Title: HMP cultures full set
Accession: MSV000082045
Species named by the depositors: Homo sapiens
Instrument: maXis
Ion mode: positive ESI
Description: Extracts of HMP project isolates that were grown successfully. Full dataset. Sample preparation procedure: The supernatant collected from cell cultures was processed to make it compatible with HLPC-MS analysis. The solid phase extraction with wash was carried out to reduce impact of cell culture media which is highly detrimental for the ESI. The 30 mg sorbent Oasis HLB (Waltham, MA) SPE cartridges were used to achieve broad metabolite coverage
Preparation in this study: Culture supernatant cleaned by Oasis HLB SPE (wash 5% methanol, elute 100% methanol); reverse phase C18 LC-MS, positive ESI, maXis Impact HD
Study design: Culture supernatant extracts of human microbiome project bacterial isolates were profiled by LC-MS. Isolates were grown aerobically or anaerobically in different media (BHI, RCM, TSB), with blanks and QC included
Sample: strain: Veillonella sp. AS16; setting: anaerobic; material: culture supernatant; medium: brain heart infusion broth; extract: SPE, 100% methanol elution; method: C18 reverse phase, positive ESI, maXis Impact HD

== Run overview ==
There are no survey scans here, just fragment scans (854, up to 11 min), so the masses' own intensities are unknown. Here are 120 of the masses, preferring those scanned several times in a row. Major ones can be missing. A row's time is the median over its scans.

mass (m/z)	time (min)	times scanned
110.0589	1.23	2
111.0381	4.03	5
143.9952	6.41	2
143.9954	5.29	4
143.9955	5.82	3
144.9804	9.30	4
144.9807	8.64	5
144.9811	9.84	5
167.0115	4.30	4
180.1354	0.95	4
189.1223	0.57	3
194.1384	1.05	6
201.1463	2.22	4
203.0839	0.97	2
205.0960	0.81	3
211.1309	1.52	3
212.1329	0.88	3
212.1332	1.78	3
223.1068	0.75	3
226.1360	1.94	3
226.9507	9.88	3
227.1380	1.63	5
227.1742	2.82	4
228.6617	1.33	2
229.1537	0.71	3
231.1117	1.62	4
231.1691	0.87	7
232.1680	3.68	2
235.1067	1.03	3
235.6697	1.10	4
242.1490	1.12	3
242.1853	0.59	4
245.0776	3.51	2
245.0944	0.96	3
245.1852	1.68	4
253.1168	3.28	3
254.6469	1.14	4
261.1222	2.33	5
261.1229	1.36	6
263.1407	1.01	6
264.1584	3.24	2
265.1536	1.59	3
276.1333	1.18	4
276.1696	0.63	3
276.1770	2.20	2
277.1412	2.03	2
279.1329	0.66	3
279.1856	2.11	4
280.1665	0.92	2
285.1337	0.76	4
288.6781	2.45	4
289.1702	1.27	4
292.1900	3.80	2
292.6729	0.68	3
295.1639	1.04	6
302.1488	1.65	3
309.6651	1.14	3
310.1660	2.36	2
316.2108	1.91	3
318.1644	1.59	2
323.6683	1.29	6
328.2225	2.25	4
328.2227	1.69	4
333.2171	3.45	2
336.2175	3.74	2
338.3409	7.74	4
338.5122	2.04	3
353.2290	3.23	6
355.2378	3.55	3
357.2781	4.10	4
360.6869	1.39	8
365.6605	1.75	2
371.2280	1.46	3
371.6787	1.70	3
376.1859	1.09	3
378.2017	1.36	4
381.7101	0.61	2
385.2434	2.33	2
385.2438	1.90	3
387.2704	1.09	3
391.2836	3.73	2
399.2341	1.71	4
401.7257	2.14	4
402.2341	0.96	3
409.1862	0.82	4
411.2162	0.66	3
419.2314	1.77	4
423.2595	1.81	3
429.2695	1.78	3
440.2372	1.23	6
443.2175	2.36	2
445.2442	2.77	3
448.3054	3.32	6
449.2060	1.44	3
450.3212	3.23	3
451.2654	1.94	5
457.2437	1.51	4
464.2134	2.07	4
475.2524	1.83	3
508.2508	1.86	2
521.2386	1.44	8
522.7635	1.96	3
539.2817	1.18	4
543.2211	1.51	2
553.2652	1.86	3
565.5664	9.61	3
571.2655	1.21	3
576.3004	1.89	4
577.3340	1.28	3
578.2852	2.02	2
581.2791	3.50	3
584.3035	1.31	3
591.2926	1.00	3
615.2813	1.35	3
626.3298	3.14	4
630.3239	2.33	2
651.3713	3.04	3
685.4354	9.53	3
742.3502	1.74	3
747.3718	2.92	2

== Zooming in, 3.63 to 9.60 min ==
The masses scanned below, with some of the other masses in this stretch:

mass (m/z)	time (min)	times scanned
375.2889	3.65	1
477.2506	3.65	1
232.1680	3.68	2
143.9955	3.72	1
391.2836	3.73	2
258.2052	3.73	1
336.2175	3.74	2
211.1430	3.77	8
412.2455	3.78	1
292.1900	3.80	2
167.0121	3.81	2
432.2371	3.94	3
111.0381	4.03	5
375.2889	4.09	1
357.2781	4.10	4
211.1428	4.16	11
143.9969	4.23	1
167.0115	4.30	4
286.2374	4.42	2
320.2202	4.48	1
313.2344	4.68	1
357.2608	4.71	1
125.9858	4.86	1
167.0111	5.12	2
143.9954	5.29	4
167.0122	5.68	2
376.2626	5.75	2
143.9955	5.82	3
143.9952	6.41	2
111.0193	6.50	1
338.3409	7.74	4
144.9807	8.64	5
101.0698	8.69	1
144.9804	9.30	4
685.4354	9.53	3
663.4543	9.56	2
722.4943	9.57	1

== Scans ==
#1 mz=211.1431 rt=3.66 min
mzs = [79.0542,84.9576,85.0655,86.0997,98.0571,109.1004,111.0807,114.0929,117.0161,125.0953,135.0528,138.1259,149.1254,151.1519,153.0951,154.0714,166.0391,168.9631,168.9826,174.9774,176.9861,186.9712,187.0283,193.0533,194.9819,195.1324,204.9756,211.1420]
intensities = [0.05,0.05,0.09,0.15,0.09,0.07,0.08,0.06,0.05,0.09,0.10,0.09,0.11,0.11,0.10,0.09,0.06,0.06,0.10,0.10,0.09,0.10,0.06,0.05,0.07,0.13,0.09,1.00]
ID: The ion is C11H19N2O2+. A better scan would help confirm this.

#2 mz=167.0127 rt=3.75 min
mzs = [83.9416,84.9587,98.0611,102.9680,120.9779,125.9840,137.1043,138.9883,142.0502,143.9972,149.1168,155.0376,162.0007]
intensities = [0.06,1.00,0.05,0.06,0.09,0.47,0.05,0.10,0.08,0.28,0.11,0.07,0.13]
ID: Reads as inorganic or metal-containing ion. Estimated probability 0.80.

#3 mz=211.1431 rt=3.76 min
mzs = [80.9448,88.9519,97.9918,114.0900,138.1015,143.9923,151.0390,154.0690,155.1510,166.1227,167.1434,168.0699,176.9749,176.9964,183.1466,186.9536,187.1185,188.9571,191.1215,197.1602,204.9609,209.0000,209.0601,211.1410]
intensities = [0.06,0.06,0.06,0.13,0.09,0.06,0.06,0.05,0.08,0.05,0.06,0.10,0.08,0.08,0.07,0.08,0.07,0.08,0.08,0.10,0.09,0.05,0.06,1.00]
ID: [M+H]+ of C11H18N2O2; a weak lead is Cyclo(proline-leucine), CC(C)CC1NC(=O)C2CCCN2C1=O or something close to it.

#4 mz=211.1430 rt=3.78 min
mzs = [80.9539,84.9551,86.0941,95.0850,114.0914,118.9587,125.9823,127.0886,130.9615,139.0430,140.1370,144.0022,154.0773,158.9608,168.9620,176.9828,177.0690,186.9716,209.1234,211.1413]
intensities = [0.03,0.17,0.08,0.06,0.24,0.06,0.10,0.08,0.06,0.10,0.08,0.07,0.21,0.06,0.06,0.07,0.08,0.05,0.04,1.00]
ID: [M+H]+ of C11H18N2O2; a weak lead is Cyclo(proline-leucine), CC(C)CC1NC(=O)C2CCCN2C1=O or something close to it.

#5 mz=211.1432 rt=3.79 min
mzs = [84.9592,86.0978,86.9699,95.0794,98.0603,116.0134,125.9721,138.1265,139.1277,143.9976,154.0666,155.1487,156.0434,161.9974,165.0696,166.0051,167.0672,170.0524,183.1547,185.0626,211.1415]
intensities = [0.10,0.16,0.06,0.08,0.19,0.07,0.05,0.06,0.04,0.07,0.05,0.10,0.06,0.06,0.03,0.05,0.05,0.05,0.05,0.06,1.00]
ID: The ion is C11H19N2O2+. A better scan would help confirm this.

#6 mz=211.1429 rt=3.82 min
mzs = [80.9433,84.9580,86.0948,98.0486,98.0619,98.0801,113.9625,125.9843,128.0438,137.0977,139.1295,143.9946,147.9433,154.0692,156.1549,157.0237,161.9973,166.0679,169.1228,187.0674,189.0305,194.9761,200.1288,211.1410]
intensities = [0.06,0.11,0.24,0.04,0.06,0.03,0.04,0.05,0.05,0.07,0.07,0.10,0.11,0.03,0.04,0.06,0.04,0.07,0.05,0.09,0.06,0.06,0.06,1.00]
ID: The ion is C11H19N2O2+. A better scan would help confirm this.

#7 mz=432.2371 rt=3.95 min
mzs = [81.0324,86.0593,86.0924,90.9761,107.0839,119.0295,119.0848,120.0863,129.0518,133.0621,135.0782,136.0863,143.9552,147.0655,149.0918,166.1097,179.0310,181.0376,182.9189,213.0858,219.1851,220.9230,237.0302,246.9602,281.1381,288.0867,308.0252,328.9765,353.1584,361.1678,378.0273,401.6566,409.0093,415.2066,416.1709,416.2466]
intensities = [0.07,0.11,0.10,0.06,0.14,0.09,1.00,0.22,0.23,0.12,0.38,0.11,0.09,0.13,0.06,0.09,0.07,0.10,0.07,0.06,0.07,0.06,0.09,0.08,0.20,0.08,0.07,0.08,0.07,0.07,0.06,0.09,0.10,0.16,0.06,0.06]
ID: The ion is C24H34NO6+. A better scan would help confirm this. Estimated probability 0.95.
Assigned peaks:
  81.0324 C5H5O+
  86.0593 C4H8NO+
  107.0839 C8H11+
  119.0848 C9H11+
  135.0782 C9H11O+
  136.0863 C9H12O+•
  147.0655 C9H9NO+•
  179.0310 C9H7O4+
  281.1381 C18H19NO2+•
  415.2066 C24H31O6+ loss of NH3

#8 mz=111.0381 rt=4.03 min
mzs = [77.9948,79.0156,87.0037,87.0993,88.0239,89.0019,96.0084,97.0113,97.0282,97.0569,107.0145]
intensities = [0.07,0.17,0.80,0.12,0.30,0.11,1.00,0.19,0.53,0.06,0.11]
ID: Unassigned.

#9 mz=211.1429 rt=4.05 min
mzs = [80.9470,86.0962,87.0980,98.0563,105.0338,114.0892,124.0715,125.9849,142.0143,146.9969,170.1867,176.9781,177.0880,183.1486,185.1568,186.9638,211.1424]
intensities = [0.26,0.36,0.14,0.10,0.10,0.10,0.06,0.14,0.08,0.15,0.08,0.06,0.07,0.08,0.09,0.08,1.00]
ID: The ion is C11H19N2O2+. A better scan would help confirm this.

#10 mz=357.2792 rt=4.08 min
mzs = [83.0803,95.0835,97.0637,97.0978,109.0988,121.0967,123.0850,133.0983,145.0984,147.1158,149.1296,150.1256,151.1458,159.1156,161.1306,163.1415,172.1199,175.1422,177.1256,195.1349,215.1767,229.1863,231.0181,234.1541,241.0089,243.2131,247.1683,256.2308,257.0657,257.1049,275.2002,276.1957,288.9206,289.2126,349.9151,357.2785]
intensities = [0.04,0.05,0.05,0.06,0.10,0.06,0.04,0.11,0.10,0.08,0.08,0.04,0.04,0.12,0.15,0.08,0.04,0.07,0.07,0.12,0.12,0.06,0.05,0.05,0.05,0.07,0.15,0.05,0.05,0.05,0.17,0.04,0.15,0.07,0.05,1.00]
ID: Tentative composition C24H37O2+.

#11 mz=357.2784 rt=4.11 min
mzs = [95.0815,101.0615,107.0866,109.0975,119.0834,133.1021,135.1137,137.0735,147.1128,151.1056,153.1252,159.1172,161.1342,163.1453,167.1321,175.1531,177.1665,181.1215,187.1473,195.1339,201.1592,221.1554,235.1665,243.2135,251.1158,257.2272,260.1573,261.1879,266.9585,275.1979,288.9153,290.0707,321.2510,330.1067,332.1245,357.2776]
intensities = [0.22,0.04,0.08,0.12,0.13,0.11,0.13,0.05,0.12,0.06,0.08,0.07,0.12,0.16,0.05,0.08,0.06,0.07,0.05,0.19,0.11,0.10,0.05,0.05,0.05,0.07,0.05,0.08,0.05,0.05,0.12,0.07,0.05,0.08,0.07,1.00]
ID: The ion is C24H37O2+. Some main peaks are unassigned, so the spectrum may be mixed.

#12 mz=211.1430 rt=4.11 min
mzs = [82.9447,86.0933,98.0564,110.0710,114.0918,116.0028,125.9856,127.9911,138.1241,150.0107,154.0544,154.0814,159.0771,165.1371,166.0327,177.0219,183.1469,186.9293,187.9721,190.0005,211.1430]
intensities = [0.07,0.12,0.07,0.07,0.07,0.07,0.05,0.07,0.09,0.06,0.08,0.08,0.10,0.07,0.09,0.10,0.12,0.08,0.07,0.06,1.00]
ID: [M+H]+ of C11H18N2O2; a weak lead is Cyclo(proline-leucine), CC(C)CC1NC(=O)C2CCCN2C1=O or something close to it.

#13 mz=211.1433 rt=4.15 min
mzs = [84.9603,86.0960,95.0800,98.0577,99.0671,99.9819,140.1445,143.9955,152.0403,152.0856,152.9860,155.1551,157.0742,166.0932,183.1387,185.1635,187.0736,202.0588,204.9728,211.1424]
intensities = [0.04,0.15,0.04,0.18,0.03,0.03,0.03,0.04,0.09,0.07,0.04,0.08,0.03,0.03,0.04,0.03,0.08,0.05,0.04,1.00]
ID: The ion is C11H19N2O2+. A better scan would help confirm this.

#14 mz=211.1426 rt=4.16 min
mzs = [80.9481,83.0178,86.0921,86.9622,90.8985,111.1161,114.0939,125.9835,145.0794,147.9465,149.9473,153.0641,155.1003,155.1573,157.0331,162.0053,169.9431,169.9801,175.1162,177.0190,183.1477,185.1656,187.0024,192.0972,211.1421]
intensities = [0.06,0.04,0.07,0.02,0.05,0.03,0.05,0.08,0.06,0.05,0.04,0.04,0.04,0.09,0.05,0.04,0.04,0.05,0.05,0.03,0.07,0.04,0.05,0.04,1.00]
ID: The ion is C11H19N2O2+. A better scan would help confirm this.

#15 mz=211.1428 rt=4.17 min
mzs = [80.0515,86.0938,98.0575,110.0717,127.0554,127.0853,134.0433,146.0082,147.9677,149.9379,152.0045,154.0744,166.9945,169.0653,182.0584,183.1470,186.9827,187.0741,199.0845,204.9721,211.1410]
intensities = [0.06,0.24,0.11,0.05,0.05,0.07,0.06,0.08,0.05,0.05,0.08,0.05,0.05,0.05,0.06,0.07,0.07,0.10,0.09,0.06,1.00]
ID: The ion is C11H19N2O2+. A better scan would help confirm this.

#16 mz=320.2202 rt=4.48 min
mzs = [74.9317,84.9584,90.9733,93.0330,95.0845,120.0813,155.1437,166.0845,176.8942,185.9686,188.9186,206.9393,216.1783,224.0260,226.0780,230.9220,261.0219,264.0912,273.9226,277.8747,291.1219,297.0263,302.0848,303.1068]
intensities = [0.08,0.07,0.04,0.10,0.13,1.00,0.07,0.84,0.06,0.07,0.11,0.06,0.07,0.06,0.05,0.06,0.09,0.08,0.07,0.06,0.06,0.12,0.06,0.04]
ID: Tentative composition C19H30NO3+.

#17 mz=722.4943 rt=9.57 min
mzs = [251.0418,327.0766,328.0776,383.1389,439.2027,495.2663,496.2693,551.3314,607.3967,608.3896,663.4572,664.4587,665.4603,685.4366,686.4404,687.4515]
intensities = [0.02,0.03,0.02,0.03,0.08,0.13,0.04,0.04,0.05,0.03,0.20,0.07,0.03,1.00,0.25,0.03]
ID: Formula candidates: C37H73NO10P+ 0.11.

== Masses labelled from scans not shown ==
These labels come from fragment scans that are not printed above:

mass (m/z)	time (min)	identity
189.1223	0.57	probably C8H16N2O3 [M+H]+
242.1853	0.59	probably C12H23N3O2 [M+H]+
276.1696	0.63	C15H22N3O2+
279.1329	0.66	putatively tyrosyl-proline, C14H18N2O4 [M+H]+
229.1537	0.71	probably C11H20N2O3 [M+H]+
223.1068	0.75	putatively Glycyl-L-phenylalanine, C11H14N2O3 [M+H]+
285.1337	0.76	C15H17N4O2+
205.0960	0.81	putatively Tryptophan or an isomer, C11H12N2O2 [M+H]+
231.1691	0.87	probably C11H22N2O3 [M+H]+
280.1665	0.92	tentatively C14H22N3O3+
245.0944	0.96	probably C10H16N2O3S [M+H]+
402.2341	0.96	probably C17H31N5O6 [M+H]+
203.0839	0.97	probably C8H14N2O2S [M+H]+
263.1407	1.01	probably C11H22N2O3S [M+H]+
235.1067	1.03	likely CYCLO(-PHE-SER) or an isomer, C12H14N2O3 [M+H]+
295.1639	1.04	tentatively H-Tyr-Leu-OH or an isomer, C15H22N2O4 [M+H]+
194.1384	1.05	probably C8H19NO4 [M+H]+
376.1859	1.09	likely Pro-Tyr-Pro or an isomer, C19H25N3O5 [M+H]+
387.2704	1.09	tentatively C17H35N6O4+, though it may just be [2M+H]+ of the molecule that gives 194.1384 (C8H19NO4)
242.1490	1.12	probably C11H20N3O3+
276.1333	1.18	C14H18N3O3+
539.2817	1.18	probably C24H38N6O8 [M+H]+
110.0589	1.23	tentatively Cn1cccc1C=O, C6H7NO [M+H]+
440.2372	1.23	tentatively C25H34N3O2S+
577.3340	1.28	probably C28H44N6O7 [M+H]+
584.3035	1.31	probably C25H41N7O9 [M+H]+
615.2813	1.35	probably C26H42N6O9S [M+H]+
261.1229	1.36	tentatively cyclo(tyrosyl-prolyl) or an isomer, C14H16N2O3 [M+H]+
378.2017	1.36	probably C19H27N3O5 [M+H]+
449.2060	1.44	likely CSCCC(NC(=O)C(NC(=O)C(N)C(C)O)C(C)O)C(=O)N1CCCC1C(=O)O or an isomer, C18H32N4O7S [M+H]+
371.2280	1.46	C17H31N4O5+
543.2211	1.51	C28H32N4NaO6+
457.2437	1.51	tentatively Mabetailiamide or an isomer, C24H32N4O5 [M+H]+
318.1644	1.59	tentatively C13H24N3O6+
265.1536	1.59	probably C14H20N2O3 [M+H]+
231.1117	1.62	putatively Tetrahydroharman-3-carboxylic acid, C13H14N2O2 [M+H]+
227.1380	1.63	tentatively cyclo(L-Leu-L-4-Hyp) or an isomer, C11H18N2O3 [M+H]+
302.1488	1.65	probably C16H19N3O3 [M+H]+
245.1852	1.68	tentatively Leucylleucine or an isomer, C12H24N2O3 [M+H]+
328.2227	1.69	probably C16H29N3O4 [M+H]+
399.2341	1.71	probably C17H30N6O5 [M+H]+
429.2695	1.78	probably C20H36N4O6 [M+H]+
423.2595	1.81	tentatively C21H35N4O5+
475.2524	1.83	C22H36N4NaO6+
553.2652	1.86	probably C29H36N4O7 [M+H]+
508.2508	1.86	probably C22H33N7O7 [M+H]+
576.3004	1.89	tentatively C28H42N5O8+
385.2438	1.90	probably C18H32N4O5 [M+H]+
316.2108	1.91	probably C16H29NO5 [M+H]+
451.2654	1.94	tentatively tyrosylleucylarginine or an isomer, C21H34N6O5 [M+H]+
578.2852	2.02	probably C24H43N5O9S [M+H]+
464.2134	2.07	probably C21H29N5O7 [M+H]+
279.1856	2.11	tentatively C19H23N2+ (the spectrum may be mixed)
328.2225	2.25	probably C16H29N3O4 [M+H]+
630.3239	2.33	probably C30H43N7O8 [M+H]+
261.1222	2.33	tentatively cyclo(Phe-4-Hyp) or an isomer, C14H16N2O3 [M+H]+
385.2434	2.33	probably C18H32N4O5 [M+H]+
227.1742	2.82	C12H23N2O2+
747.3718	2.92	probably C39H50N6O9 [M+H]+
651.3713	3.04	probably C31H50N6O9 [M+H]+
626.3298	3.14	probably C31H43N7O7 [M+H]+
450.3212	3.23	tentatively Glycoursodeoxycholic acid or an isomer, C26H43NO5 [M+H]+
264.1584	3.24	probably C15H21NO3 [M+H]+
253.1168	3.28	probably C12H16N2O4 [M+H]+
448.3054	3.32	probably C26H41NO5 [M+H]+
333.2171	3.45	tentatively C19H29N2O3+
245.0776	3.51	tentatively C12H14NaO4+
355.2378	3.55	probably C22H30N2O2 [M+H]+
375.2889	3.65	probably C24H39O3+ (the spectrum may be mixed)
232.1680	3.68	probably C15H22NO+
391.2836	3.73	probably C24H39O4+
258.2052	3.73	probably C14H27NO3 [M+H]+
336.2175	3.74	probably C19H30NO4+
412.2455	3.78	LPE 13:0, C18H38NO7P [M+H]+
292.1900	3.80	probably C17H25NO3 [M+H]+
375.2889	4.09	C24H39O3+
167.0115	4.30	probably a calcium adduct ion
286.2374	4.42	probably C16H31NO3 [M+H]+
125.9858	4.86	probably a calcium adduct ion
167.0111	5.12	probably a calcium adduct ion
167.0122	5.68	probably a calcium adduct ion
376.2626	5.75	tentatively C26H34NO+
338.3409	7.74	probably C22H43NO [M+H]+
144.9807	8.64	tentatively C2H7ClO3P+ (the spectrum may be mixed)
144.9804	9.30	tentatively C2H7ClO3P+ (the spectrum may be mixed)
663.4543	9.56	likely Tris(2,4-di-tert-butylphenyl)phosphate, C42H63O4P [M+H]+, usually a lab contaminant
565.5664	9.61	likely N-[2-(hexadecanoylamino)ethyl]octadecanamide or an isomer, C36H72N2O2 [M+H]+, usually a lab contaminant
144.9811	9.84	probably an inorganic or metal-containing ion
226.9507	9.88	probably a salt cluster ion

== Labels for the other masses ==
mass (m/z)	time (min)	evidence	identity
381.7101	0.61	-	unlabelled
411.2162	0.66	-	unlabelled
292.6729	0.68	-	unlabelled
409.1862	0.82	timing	probably [2M+H]+ of the molecule that gives 205.0960 (putatively Tryptophan or an isomer)
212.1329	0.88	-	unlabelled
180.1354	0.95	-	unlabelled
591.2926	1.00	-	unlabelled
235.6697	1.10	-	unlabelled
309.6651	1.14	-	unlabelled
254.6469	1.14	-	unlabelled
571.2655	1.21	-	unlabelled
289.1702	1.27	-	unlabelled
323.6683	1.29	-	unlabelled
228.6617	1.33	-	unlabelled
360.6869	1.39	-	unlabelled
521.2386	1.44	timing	probably [2M+H]+ of the molecule that gives 261.1229 (tentatively cyclo(tyrosyl-prolyl) or an isomer)
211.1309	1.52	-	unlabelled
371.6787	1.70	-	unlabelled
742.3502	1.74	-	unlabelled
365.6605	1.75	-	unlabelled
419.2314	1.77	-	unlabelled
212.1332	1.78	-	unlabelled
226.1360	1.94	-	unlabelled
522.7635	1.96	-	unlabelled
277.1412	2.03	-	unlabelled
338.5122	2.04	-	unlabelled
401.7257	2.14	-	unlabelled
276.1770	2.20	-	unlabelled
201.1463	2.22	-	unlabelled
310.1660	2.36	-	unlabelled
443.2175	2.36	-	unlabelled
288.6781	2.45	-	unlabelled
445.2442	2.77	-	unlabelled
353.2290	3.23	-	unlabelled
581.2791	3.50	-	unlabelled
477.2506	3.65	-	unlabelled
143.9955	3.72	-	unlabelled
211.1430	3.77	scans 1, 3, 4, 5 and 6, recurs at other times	tentatively Cyclo(proline-leucine) or an isomer, C11H18N2O2 [M+H]+ (perhaps background, or a peak's tail)
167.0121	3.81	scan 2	probably an inorganic or metal-containing ion
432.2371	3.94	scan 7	probably C24H34NO6+
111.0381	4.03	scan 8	unlabelled
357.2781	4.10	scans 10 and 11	tentatively C24H37O2+
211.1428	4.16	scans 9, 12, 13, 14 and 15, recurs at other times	tentatively Cyclo(proline-leucine) or an isomer, C11H18N2O2 [M+H]+ (perhaps background, or a peak's tail)
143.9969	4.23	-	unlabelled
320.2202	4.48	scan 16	tentatively C19H30NO3+
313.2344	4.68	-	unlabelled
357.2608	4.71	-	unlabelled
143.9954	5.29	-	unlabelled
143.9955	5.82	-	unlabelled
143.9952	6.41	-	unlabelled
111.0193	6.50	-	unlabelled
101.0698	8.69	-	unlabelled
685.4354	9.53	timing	probably [M+Na]+ of the molecule that gives 663.4543 (likely Tris(2,4-di-tert-butylphenyl)phosphate), usually a lab contaminant
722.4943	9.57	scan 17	unlabelled

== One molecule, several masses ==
- At 0.81 min, 2 masses probably come from one molecule, putatively Tryptophan or an isomer (C11H12N2O2): 205.0960 [M+H]+ and 409.1862 [2M+H]+.
- At 1.36 min, 2 masses probably come from one molecule, tentatively cyclo(tyrosyl-prolyl) or an isomer (C14H16N2O3): 261.1229 [M+H]+ and 521.2386 [2M+H]+.
- At 9.56 min, 2 masses probably come from one molecule, likely Tris(2,4-di-tert-butylphenyl)phosphate (C42H63O4P), usually a lab contaminant: 663.4543 [M+H]+ and 685.4354 [M+Na]+.